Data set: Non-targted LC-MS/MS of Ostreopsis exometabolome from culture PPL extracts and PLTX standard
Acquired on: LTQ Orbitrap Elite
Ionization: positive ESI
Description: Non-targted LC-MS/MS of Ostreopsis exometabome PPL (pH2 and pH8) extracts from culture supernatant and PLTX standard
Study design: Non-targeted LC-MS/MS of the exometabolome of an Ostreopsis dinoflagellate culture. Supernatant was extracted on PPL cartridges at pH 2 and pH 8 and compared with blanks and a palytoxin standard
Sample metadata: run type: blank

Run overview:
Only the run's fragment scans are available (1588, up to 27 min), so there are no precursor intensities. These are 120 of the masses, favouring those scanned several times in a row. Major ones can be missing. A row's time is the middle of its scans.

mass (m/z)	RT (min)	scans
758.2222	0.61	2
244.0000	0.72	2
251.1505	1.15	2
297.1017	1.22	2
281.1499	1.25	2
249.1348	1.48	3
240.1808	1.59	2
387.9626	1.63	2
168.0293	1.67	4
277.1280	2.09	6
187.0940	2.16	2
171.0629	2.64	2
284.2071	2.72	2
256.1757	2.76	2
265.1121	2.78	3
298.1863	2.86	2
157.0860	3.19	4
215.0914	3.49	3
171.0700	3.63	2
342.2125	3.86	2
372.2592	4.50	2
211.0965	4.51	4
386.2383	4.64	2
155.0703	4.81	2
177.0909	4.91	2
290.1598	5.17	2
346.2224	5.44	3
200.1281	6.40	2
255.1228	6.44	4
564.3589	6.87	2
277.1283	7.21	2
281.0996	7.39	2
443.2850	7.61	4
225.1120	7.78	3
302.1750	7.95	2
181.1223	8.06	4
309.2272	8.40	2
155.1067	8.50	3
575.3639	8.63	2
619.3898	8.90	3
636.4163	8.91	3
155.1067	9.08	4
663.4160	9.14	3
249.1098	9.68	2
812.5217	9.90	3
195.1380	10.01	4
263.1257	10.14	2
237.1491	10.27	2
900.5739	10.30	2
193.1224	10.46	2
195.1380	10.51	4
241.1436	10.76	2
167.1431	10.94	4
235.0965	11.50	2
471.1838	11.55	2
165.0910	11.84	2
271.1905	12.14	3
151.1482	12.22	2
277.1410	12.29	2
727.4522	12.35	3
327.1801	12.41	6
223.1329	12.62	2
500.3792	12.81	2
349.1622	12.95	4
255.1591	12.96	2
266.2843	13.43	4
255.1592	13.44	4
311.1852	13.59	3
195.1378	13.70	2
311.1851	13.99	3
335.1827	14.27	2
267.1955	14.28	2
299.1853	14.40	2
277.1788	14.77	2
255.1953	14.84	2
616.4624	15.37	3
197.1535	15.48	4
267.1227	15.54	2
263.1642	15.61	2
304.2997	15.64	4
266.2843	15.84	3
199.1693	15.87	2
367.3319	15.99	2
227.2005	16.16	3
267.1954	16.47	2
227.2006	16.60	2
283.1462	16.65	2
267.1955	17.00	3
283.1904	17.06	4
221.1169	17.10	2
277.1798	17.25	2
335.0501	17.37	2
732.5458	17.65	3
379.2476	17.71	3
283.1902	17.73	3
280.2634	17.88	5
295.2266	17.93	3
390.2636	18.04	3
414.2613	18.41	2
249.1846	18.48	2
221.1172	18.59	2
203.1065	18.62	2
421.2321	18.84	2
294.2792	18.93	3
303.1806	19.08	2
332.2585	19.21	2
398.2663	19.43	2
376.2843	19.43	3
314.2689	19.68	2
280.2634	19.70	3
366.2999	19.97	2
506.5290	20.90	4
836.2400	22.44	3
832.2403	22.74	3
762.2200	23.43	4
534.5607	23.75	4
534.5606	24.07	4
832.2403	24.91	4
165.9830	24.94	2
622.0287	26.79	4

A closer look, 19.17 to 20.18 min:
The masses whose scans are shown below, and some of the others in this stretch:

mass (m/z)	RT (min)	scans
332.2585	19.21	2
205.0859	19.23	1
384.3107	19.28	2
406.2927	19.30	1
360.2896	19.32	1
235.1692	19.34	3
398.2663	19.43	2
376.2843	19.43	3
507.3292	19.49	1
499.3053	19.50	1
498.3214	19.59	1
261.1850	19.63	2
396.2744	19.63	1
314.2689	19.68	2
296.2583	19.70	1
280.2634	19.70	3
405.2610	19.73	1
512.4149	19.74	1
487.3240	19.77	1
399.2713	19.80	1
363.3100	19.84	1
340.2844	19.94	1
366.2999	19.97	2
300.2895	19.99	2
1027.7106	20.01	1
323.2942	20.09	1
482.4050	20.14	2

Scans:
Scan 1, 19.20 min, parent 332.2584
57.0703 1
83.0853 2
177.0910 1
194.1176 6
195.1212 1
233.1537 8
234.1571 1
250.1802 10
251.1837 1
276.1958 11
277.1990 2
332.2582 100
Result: Ion C21H34NO2+, likely [M+H]+ of C21H33NO2; structure open. Confidence 0.99. Class: Benzene and substituted derivatives.
Possible structures for C21H33NO2 [M+H]+ (probability):
3,5-ditert-butyl-N-cyclohexyl-4-hydroxybenzamide, CC(C)(C)c1cc(C(=O)NC2CCCCC2)cc(C(C)(C)C)c1O 43%
CC(C)(C)c1cc(C2=NC(C(C)(C)C)CO2)c(O)c(C(C)(C)C)c1 3%
other 54%
Fragment ions:
57.0703: C4H9+
83.0853: C6H11+
177.0910: C11H13O2+
194.1176: C11H16NO2+
233.1537: C15H21O2+ (C6H13N lost)
250.1802: C15H24NO2+ (C6H10 lost)
276.1958: C17H26NO2+ (C4H8 lost)
332.2582: precursor

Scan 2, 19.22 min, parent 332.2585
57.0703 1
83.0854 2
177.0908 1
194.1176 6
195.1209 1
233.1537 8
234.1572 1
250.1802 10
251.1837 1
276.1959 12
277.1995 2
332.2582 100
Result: Ion C21H34NO2+, likely [M+H]+ of C21H33NO2; structure open. Confidence 0.99. Class: Benzene and substituted derivatives.
Possible structures for C21H33NO2 [M+H]+ (probability):
3,5-ditert-butyl-N-cyclohexyl-4-hydroxybenzamide, CC(C)(C)c1cc(C(=O)NC2CCCCC2)cc(C(C)(C)C)c1O 43%
CC(C)(C)c1cc(C2=NC(C(C)(C)C)CO2)c(O)c(C(C)(C)C)c1 3%
other 54%
Fragment ions:
57.0703: C4H9+
83.0854: C6H11+
177.0908: C11H13O2+
194.1176: C11H16NO2+
233.1537: C15H21O2+ (C6H13N lost)
250.1802: C15H24NO2+ (C6H10 lost)
276.1959: C17H26NO2+ (C4H8 lost)
332.2582: precursor

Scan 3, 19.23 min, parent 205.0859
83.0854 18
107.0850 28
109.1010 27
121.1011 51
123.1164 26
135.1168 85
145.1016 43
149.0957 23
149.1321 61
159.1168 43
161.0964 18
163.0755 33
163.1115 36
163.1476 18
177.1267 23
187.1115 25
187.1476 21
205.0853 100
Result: Ion formula probably C12H13O3+.

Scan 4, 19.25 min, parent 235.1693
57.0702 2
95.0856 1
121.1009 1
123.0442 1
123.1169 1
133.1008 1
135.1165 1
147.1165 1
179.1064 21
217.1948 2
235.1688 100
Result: [M+H]+ of C15H22O2; a weak lead is 3,5-Ditert-butyl-4-hydroxybenzaldehyde, CC(C)(C)c1cc(C=O)cc(C(C)(C)C)c1O or something close to it. Confidence 0.56.
Possible structures for C15H22O2 [M+H]+ (probability):
3,5-Ditert-butyl-4-hydroxybenzaldehyde, CC(C)(C)c1cc(C=O)cc(C(C)(C)C)c1O 43%
3,5-Di-tert-butylsalicylaldehyde, CC(C)(C)c1cc(C=O)c(O)c(C(C)(C)C)c1 6%
other 51%
Fragment ions:
57.0702: C4H9+
179.1064: C11H15O2+ (C4H8 lost)
235.1688: precursor

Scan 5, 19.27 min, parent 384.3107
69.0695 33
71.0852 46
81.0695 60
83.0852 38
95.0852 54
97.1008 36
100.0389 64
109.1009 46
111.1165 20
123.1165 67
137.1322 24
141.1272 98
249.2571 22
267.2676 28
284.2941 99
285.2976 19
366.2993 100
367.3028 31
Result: The ion is C22H42NO4+. Confidence 1.00.
Fragment ions:
69.0695: C5H9+
71.0852: C5H11+
81.0695: C6H9+
83.0852: C6H11+
95.0852: C7H11+
97.1008: C7H13+
100.0389: C4H6NO2+
109.1009: C8H13+
111.1165: C8H15+
123.1165: C9H15+
137.1322: C10H17+
141.1272: C9H17O+
249.2571: C18H33+
267.2676: C18H35O+
284.2941: C18H38NO+
366.2993: C22H40NO3+ (H2O lost)

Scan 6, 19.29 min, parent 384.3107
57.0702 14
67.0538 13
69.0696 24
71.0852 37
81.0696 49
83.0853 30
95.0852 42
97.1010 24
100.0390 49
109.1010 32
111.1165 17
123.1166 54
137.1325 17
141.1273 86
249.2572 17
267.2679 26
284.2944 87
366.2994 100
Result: The ion is C22H42NO4+. Confidence 1.00.
Fragment ions:
57.0702: C4H9+
67.0538: C5H7+
69.0696: C5H9+
71.0852: C5H11+
81.0696: C6H9+
83.0853: C6H11+
95.0852: C7H11+
97.1010: C7H13+
100.0390: C4H6NO2+
109.1010: C8H13+
111.1165: C8H15+
123.1166: C9H15+
137.1325: C10H17+
141.1273: C9H17O+
249.2572: C18H33+
267.2679: C18H35O+
284.2944: C18H38NO+
366.2994: C22H40NO3+ (H2O lost)

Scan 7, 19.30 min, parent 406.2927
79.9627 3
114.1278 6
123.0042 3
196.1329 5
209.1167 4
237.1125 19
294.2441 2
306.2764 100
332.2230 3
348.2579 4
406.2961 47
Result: Ion formula probably C22H41NNaO4+. Confidence 0.57.
Fragment ions:
114.1278: C7H16N+
196.1329: C11H18NO2+
306.2764: C18H37NNaO+
406.2961: precursor

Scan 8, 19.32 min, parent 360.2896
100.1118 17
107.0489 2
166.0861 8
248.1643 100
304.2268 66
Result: Likely CC(C)(C)c1cc(CCC(=O)NC2CCCCC2)cc(C(C)(C)C)c1O (C23H37NO2, [M+H]+). Confidence 0.73. Class: Benzene and substituted derivatives.
Possible structures for C23H37NO2 [M+H]+ (probability):
CC(C)(C)c1cc(CCC(=O)NC2CCCCC2)cc(C(C)(C)C)c1O 73%
other 27%
Fragment ions:
100.1118: C6H14N+
166.0861: C9H12NO2+
248.1643: C15H22NO2+
304.2268: C19H30NO2+ (C4H8 lost)

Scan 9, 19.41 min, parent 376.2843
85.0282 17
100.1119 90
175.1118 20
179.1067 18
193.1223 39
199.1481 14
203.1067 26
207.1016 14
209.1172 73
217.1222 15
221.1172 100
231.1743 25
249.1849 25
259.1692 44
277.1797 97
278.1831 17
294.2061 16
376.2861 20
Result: The ion is C23H38NO3+. Confidence 0.95.
Fragment ions:
85.0282: C4H5O2+
100.1119: C6H14N+
175.1118: C12H15O+
179.1067: C11H15O2+
193.1223: C12H17O2+
199.1481: C15H19+
203.1067: C13H15O2+
207.1016: C12H15O3+
209.1172: C12H17O3+
217.1222: C14H17O2+
221.1172: C13H17O3+
231.1743: C16H23O+
249.1849: C16H25O2+
259.1692: C17H23O2+
277.1797: C17H25O3+ (C6H13N lost)
294.2061: C17H28NO3+ (C6H10 lost)
376.2861: precursor

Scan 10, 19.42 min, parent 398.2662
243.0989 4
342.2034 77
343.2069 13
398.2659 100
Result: Ion formula probably C23H37NNaO3+. Confidence 0.75.
Fragment ions:
243.0989: C13H16NaO3+
342.2034: C19H29NNaO3+ (C4H8 lost)
398.2659: precursor

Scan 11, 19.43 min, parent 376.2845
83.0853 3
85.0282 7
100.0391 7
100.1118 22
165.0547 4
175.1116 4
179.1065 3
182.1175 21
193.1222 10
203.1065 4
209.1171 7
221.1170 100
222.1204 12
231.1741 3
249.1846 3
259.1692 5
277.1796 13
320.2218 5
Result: The ion is C23H38NO3+. Confidence 0.97.
Fragment ions:
85.0282: C4H5O2+
100.0391: C4H6NO2+
100.1118: C6H14N+
175.1116: C12H15O+
182.1175: C10H16NO2+
193.1222: C12H17O2+
203.1065: C13H15O2+
209.1171: C12H17O3+
221.1170: C13H17O3+
259.1692: C17H23O2+
277.1796: C17H25O3+ (C6H13N lost)
320.2218: C19H30NO3+ (C4H8 lost)

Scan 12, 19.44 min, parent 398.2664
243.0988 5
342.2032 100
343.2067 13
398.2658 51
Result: Ion formula probably C23H37NNaO3+. Confidence 0.75.
Fragment ions:
243.0988: C13H16NaO3+
342.2032: C19H29NNaO3+ (C4H8 lost)
398.2658: precursor

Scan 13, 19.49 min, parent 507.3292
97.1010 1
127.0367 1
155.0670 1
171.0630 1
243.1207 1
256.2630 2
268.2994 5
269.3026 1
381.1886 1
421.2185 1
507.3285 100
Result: Ion formula probably C27H48NaO7+. This ion alone may not settle the call.

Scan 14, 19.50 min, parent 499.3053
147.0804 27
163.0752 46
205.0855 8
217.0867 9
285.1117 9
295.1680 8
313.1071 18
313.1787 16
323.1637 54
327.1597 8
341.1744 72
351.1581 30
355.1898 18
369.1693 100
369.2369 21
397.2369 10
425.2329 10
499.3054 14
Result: Ion formula probably C30H43O6+. Confidence 0.65.
Fragment ions:
147.0804: C10H11O+
163.0752: C10H11O2+
205.0855: C12H13O3+
285.1117: C17H17O4+
295.1680: C20H23O2+
313.1071: C18H17O5+
313.1787: C20H25O3+
323.1637: C21H23O3+
327.1597: C20H23O4+
341.1744: C21H25O4+
355.1898: C22H27O4+
369.1693: C22H25O5+
397.2369: C25H33O4+
425.2329: C26H33O5+ (C4H10O lost)
499.3054: precursor

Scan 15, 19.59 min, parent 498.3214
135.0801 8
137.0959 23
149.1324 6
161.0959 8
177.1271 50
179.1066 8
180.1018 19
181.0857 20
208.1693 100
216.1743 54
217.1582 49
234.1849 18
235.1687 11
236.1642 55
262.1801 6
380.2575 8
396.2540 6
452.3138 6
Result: The ion is best explained as C30H44NO5+.
Fragment ions:
135.0801: C9H11O+
137.0959: C9H13O+
149.1324: C11H17+
161.0959: C11H13O+
177.1271: C12H17O+
179.1066: C11H15O2+
180.1018: C10H14NO2+
181.0857: C10H13O3+
208.1693: C13H22NO+
216.1743: C15H22N+
217.1582: C15H21O+
234.1849: C15H24NO+
235.1687: C15H23O2+
236.1642: C14H22NO2+
262.1801: C16H24NO2+
380.2575: C25H34NO2+
396.2540: C25H34NO3+
452.3138: C29H42NO3+ (CH2O2 lost)

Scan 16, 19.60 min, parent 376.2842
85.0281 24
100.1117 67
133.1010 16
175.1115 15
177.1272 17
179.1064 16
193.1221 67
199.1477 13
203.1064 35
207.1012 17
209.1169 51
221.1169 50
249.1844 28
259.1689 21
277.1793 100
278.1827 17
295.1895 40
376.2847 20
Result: Ion C23H38NO3+, likely [M+H]+ of C23H37NO3; structure open. Confidence 0.91.
Fragment ions:
85.0281: C4H5O2+
100.1117: C6H14N+
133.1010: C10H13+
175.1115: C12H15O+
177.1272: C12H17O+
179.1064: C11H15O2+
193.1221: C12H17O2+
199.1477: C15H19+
203.1064: C13H15O2+
207.1012: C12H15O3+
209.1169: C12H17O3+
221.1169: C13H17O3+
249.1844: C16H25O2+
259.1689: C17H23O2+
277.1793: C17H25O3+ (C6H13N lost)
376.2847: precursor

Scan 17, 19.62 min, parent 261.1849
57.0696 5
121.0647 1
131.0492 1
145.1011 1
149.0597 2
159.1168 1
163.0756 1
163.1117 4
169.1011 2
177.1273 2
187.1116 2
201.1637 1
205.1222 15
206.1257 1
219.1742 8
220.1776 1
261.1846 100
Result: The ion is C17H25O2+. Confidence 0.99.
Fragment ions:
57.0696: C4H9+
121.0647: C8H9O+
131.0492: C9H7O+
145.1011: C11H13+
149.0597: C9H9O2+
159.1168: C12H15+
163.0756: C10H11O2+ (C7H14 lost)
163.1117: C11H15O+ (C6H10O lost)
177.1273: C12H17O+ (C5H8O lost)
187.1116: C13H15O+ (C4H10O lost)
205.1222: C13H17O2+ (C4H8 lost)
219.1742: C15H23O+ (C2H2O lost)
261.1846: precursor

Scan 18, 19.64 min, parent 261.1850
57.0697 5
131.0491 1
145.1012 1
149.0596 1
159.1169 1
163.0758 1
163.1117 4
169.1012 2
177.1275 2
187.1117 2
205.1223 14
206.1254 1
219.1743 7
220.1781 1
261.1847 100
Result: Ion C17H25O2+, likely [M+H]+ of C17H24O2; structure open. Confidence 0.94.
Fragment ions:
57.0697: C4H9+
131.0491: C9H7O+
145.1012: C11H13+
149.0596: C9H9O2+
159.1169: C12H15+
163.0758: C10H11O2+ (C7H14 lost)
163.1117: C11H15O+ (C6H10O lost)
177.1275: C12H17O+ (C5H8O lost)
187.1117: C13H15O+ (C4H10O lost)
205.1223: C13H17O2+ (C4H8 lost)
219.1743: C15H23O+ (C2H2O lost)
261.1847: precursor

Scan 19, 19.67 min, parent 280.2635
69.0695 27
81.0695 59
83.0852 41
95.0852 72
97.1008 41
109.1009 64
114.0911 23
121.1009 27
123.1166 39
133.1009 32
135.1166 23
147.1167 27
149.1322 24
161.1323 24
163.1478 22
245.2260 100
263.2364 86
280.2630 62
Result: Probably FA 18:2 amide, C18H33NO, as [M+H]+. Confidence 0.78.
Fragment ions:
69.0695: C5H9+
81.0695: C6H9+
83.0852: C6H11+
95.0852: C7H11+
97.1008: C7H13+
109.1009: C8H13+
114.0911: C6H12NO+
121.1009: C9H13+
123.1166: C9H15+
133.1009: C10H13+
135.1166: C10H15+
147.1167: C11H15+
149.1322: C11H17+
163.1478: C12H19+
245.2260: C18H29+ (H2O + NH3 lost)
263.2364: C18H31O+ (NH3 lost)
280.2630: precursor

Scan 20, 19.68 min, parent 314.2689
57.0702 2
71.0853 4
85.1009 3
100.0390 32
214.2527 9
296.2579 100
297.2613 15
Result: [M+H]+ of C18H35NO3; probably 4-oxo-4-(tetradecylamino)butanoic acid, CCCCCCCCCCCCCCNC(=O)CCC(=O)O or a near isomer. Confidence 0.71. Class: Fatty Acyls.
Fragment ions:
100.0390: C4H6NO2+
214.2527: C14H32N+
296.2579: C18H34NO2+ (H2O lost)

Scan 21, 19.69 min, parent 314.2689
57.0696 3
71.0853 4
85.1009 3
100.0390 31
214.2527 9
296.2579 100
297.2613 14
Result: [M+H]+ of C18H35NO3; probably 4-oxo-4-(tetradecylamino)butanoic acid, CCCCCCCCCCCCCCNC(=O)CCC(=O)O or a near isomer. Confidence 0.71. Class: Fatty Acyls.
Fragment ions:
100.0390: C4H6NO2+
214.2527: C14H32N+
296.2579: C18H34NO2+ (H2O lost)

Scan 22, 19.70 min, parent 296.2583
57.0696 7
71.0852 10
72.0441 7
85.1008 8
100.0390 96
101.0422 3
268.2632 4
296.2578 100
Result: Elutes with scan 20, and the two masses fit one molecule, C18H35NO3, as [M+H]+ there and [M+H-H2O]+ here. That would make the ion C18H34NO2+.
Fragment ions:
57.0696: C4H9+
71.0852: C5H11+
72.0441: C3H6NO+
85.1008: C6H13+
100.0390: C4H6NO2+
296.2578: precursor

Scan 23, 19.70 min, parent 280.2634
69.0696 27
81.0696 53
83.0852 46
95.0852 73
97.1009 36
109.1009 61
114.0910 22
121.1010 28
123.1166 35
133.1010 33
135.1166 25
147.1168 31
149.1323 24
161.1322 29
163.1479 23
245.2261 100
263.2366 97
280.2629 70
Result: Probably FA 18:2 amide, C18H33NO, as [M+H]+. Confidence 0.78.
Fragment ions:
69.0696: C5H9+
81.0696: C6H9+
83.0852: C6H11+
95.0852: C7H11+
97.1009: C7H13+
109.1009: C8H13+
114.0910: C6H12NO+
121.1010: C9H13+
123.1166: C9H15+
133.1010: C10H13+
135.1166: C10H15+
147.1168: C11H15+
149.1323: C11H17+
163.1479: C12H19+
245.2261: C18H29+ (H2O + NH3 lost)
263.2366: C18H31O+ (NH3 lost)
280.2629: precursor

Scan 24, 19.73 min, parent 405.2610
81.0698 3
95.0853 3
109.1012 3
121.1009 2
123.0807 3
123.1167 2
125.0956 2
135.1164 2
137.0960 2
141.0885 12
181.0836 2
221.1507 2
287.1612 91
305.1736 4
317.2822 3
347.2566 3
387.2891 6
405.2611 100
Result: Ion formula probably C22H38NaO5+. Confidence 0.69.
Possible structures for C22H38O5 [M+Na]+ (probability):
Unoprostone, CCCCCCCC(=O)CCC1C(O)CC(O)C1CC=CCCCC(=O)O 24%
other 76%
Fragment ions:
141.0885: C6H14NaO2+
287.1612: C16H24NaO3+
405.2611: precursor

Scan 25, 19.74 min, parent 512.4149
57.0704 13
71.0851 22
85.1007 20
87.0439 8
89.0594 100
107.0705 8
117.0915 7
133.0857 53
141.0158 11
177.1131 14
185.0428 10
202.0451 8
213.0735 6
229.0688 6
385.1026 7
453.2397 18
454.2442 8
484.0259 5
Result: [M+NH4]+ of C26H54O8; a weak lead is Dodecylheptaglycol, CCCCCCCCCCCCOCCOCCOCCOCCOCCOCCOCCO or something close to it. Confidence 0.69. Class: Organooxygen compounds.
Fragment ions:
57.0704: C4H9+
71.0851: C5H11+
85.1007: C6H13+
87.0439: C4H7O2+
89.0594: C4H9O2+
107.0705: C4H11O3+
117.0915: C6H13O2+
133.0857: C6H13O3+

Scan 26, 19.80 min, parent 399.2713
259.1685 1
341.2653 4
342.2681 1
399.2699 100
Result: Ion formula probably C20H40NaO6+. Confidence 0.89.
Fragment ions:
341.2653: C18H38NaO4+ (C2H2O2 lost)
399.2699: precursor

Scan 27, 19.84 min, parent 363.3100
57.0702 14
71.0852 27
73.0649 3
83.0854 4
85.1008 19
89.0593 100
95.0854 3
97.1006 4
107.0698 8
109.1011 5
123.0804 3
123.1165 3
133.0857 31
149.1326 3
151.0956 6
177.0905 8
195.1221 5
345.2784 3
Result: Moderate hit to 3,6,9,12-Tetraoxatetracosan-1-ol, CCCCCCCCCCCCOCCOCCOCCOCCO; C20H42O5 as [M+H]+. The formula is firmer than the structure. Chain isomers are possible.
Fragment ions:
57.0702: C4H9+
71.0852: C5H11+
73.0649: C4H9O+
83.0854: C6H11+
85.1008: C6H13+
97.1006: C7H13+
107.0698: C4H11O3+
151.0956: C6H15O4+
195.1221: C8H19O5+

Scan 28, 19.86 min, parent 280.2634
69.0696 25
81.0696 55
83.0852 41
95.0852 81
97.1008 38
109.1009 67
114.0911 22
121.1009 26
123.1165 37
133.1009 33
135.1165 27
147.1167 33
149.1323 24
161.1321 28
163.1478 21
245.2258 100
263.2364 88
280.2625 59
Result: Probably FA 18:2 amide, C18H33NO, as [M+H]+. Confidence 0.78.
Fragment ions:
69.0696: C5H9+
81.0696: C6H9+
83.0852: C6H11+
95.0852: C7H11+
97.1008: C7H13+
109.1009: C8H13+
114.0911: C6H12NO+
121.1009: C9H13+
123.1165: C9H15+
133.1009: C10H13+
135.1165: C10H15+
147.1167: C11H15+
149.1323: C11H17+
163.1478: C12H19+
245.2258: C18H29+ (H2O + NH3 lost)
263.2364: C18H31O+ (NH3 lost)
280.2625: precursor

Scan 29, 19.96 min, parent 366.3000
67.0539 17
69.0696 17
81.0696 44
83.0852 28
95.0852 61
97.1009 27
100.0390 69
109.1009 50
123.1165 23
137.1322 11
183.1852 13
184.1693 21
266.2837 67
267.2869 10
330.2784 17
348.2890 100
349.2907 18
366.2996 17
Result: Ion C22H40NO3+, likely [M+H]+ of C22H39NO3; structure open. Confidence 0.96. Class: Fatty Acyls.
Fragment ions:
67.0539: C5H7+
69.0696: C5H9+
81.0696: C6H9+
83.0852: C6H11+
95.0852: C7H11+
97.1009: C7H13+
100.0390: C4H6NO2+
109.1009: C8H13+
123.1165: C9H15+
137.1322: C10H17+
184.1693: C11H22NO+
266.2837: C18H36N+
330.2784: C22H36NO+ (2 H2O lost)
348.2890: C22H38NO2+ (H2O lost)
366.2996: precursor

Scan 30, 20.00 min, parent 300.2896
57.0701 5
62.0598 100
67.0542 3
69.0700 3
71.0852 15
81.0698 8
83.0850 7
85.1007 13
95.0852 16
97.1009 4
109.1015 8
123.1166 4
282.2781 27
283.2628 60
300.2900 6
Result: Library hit: Palmitoylethanolamide; C18H37NO2; [M+H]+; CCCCCCCCCCCCCCCC(=O)NCCO. Chain, branch and double-bond positions are not determined. (Carboximidic acids and derivatives).
Fragment ions:
57.0701: C4H9+
62.0598: C2H8NO+
67.0542: C5H7+
69.0700: C5H9+
71.0852: C5H11+
81.0698: C6H9+
83.0850: C6H11+
85.1007: C6H13+
95.0852: C7H11+
97.1009: C7H13+
109.1015: C8H13+
123.1166: C9H15+
282.2781: C18H36NO+ (H2O lost)
283.2628: C18H35O2+ (NH3 lost)
300.2900: precursor

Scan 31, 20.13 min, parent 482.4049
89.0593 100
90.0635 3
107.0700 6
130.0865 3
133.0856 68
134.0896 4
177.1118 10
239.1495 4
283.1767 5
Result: Ion C25H56NO7+, likely [M+NH4]+ of C25H52O7; structure open. Confidence 0.87. Class: Organooxygen compounds.
Possible structures for C25H52O7 [M+NH4]+ (probability):
CCCCCCCCCCCCCOCCOCCOCCOCCOCCOCCO 27%
CCCCCCCCCCCC(C)OCCOCCOCCOCCOCCOCCO (in silico) 8%
other 65%
Fragment ions:
107.0700: C4H11O3+

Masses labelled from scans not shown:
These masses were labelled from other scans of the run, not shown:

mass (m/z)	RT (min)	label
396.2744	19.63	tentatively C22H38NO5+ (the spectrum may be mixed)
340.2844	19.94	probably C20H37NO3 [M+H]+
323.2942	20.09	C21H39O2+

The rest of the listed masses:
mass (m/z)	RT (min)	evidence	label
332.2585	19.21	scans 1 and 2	probably C21H33NO2 [M+H]+
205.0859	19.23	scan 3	tentatively C12H13O3+
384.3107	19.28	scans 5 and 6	C22H42NO4+
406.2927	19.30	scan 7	tentatively C22H41NNaO4+
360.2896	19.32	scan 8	likely CC(C)(C)c1cc(CCC(=O)NC2CCCCC2)cc(C(C)(C)C)c1O, C23H37NO2 [M+H]+, usually a lab contaminant
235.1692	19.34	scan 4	tentatively 3,5-Ditert-butyl-4-hydroxybenzaldehyde or an isomer, C15H22O2 [M+H]+, usually a lab contaminant
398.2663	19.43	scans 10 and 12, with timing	probably [M+Na]+ of the molecule that gives 376.2843 (C23H37NO3)
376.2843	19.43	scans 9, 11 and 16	probably C23H37NO3 [M+H]+
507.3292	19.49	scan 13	tentatively C27H48NaO7+
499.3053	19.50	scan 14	tentatively C30H43O6+
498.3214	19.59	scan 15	C30H44NO5+
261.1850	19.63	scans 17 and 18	probably C17H24O2 [M+H]+
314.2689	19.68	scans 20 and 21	likely 4-oxo-4-(tetradecylamino)butanoic acid or an isomer, C18H35NO3 [M+H]+
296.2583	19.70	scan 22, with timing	probably [M+H-H2O]+ of the molecule that gives 314.2689 (likely 4-oxo-4-(tetradecylamino)butanoic acid or an isomer)
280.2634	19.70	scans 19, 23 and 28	likely FA 18:2 amide, C18H33NO [M+H]+
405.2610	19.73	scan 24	tentatively C22H38NaO5+
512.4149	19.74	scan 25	tentatively Dodecylheptaglycol or an isomer, C26H54O8 [M+NH4]+, usually a lab contaminant
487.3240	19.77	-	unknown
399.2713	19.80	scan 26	tentatively C20H40NaO6+
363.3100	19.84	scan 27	tentatively 3,6,9,12-Tetraoxatetracosan-1-ol or an isomer, C20H42O5 [M+H]+, usually a lab contaminant
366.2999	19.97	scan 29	probably C22H39NO3 [M+H]+
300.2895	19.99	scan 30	putatively Palmitoylethanolamide or an isomer, C18H37NO2 [M+H]+
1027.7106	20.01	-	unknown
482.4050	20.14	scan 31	probably C25H52O7 [M+NH4]+

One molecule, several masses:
- At 19.43 min, 2 masses probably come from one molecule, C23H37NO3: 376.2843 [M+H]+ and 398.2663 [M+Na]+.
- At 19.68 min, 2 masses probably come from one molecule, likely 4-oxo-4-(tetradecylamino)butanoic acid or an isomer (C18H35NO3): 314.2689 [M+H]+ and 296.2583 [M+H-H2O]+.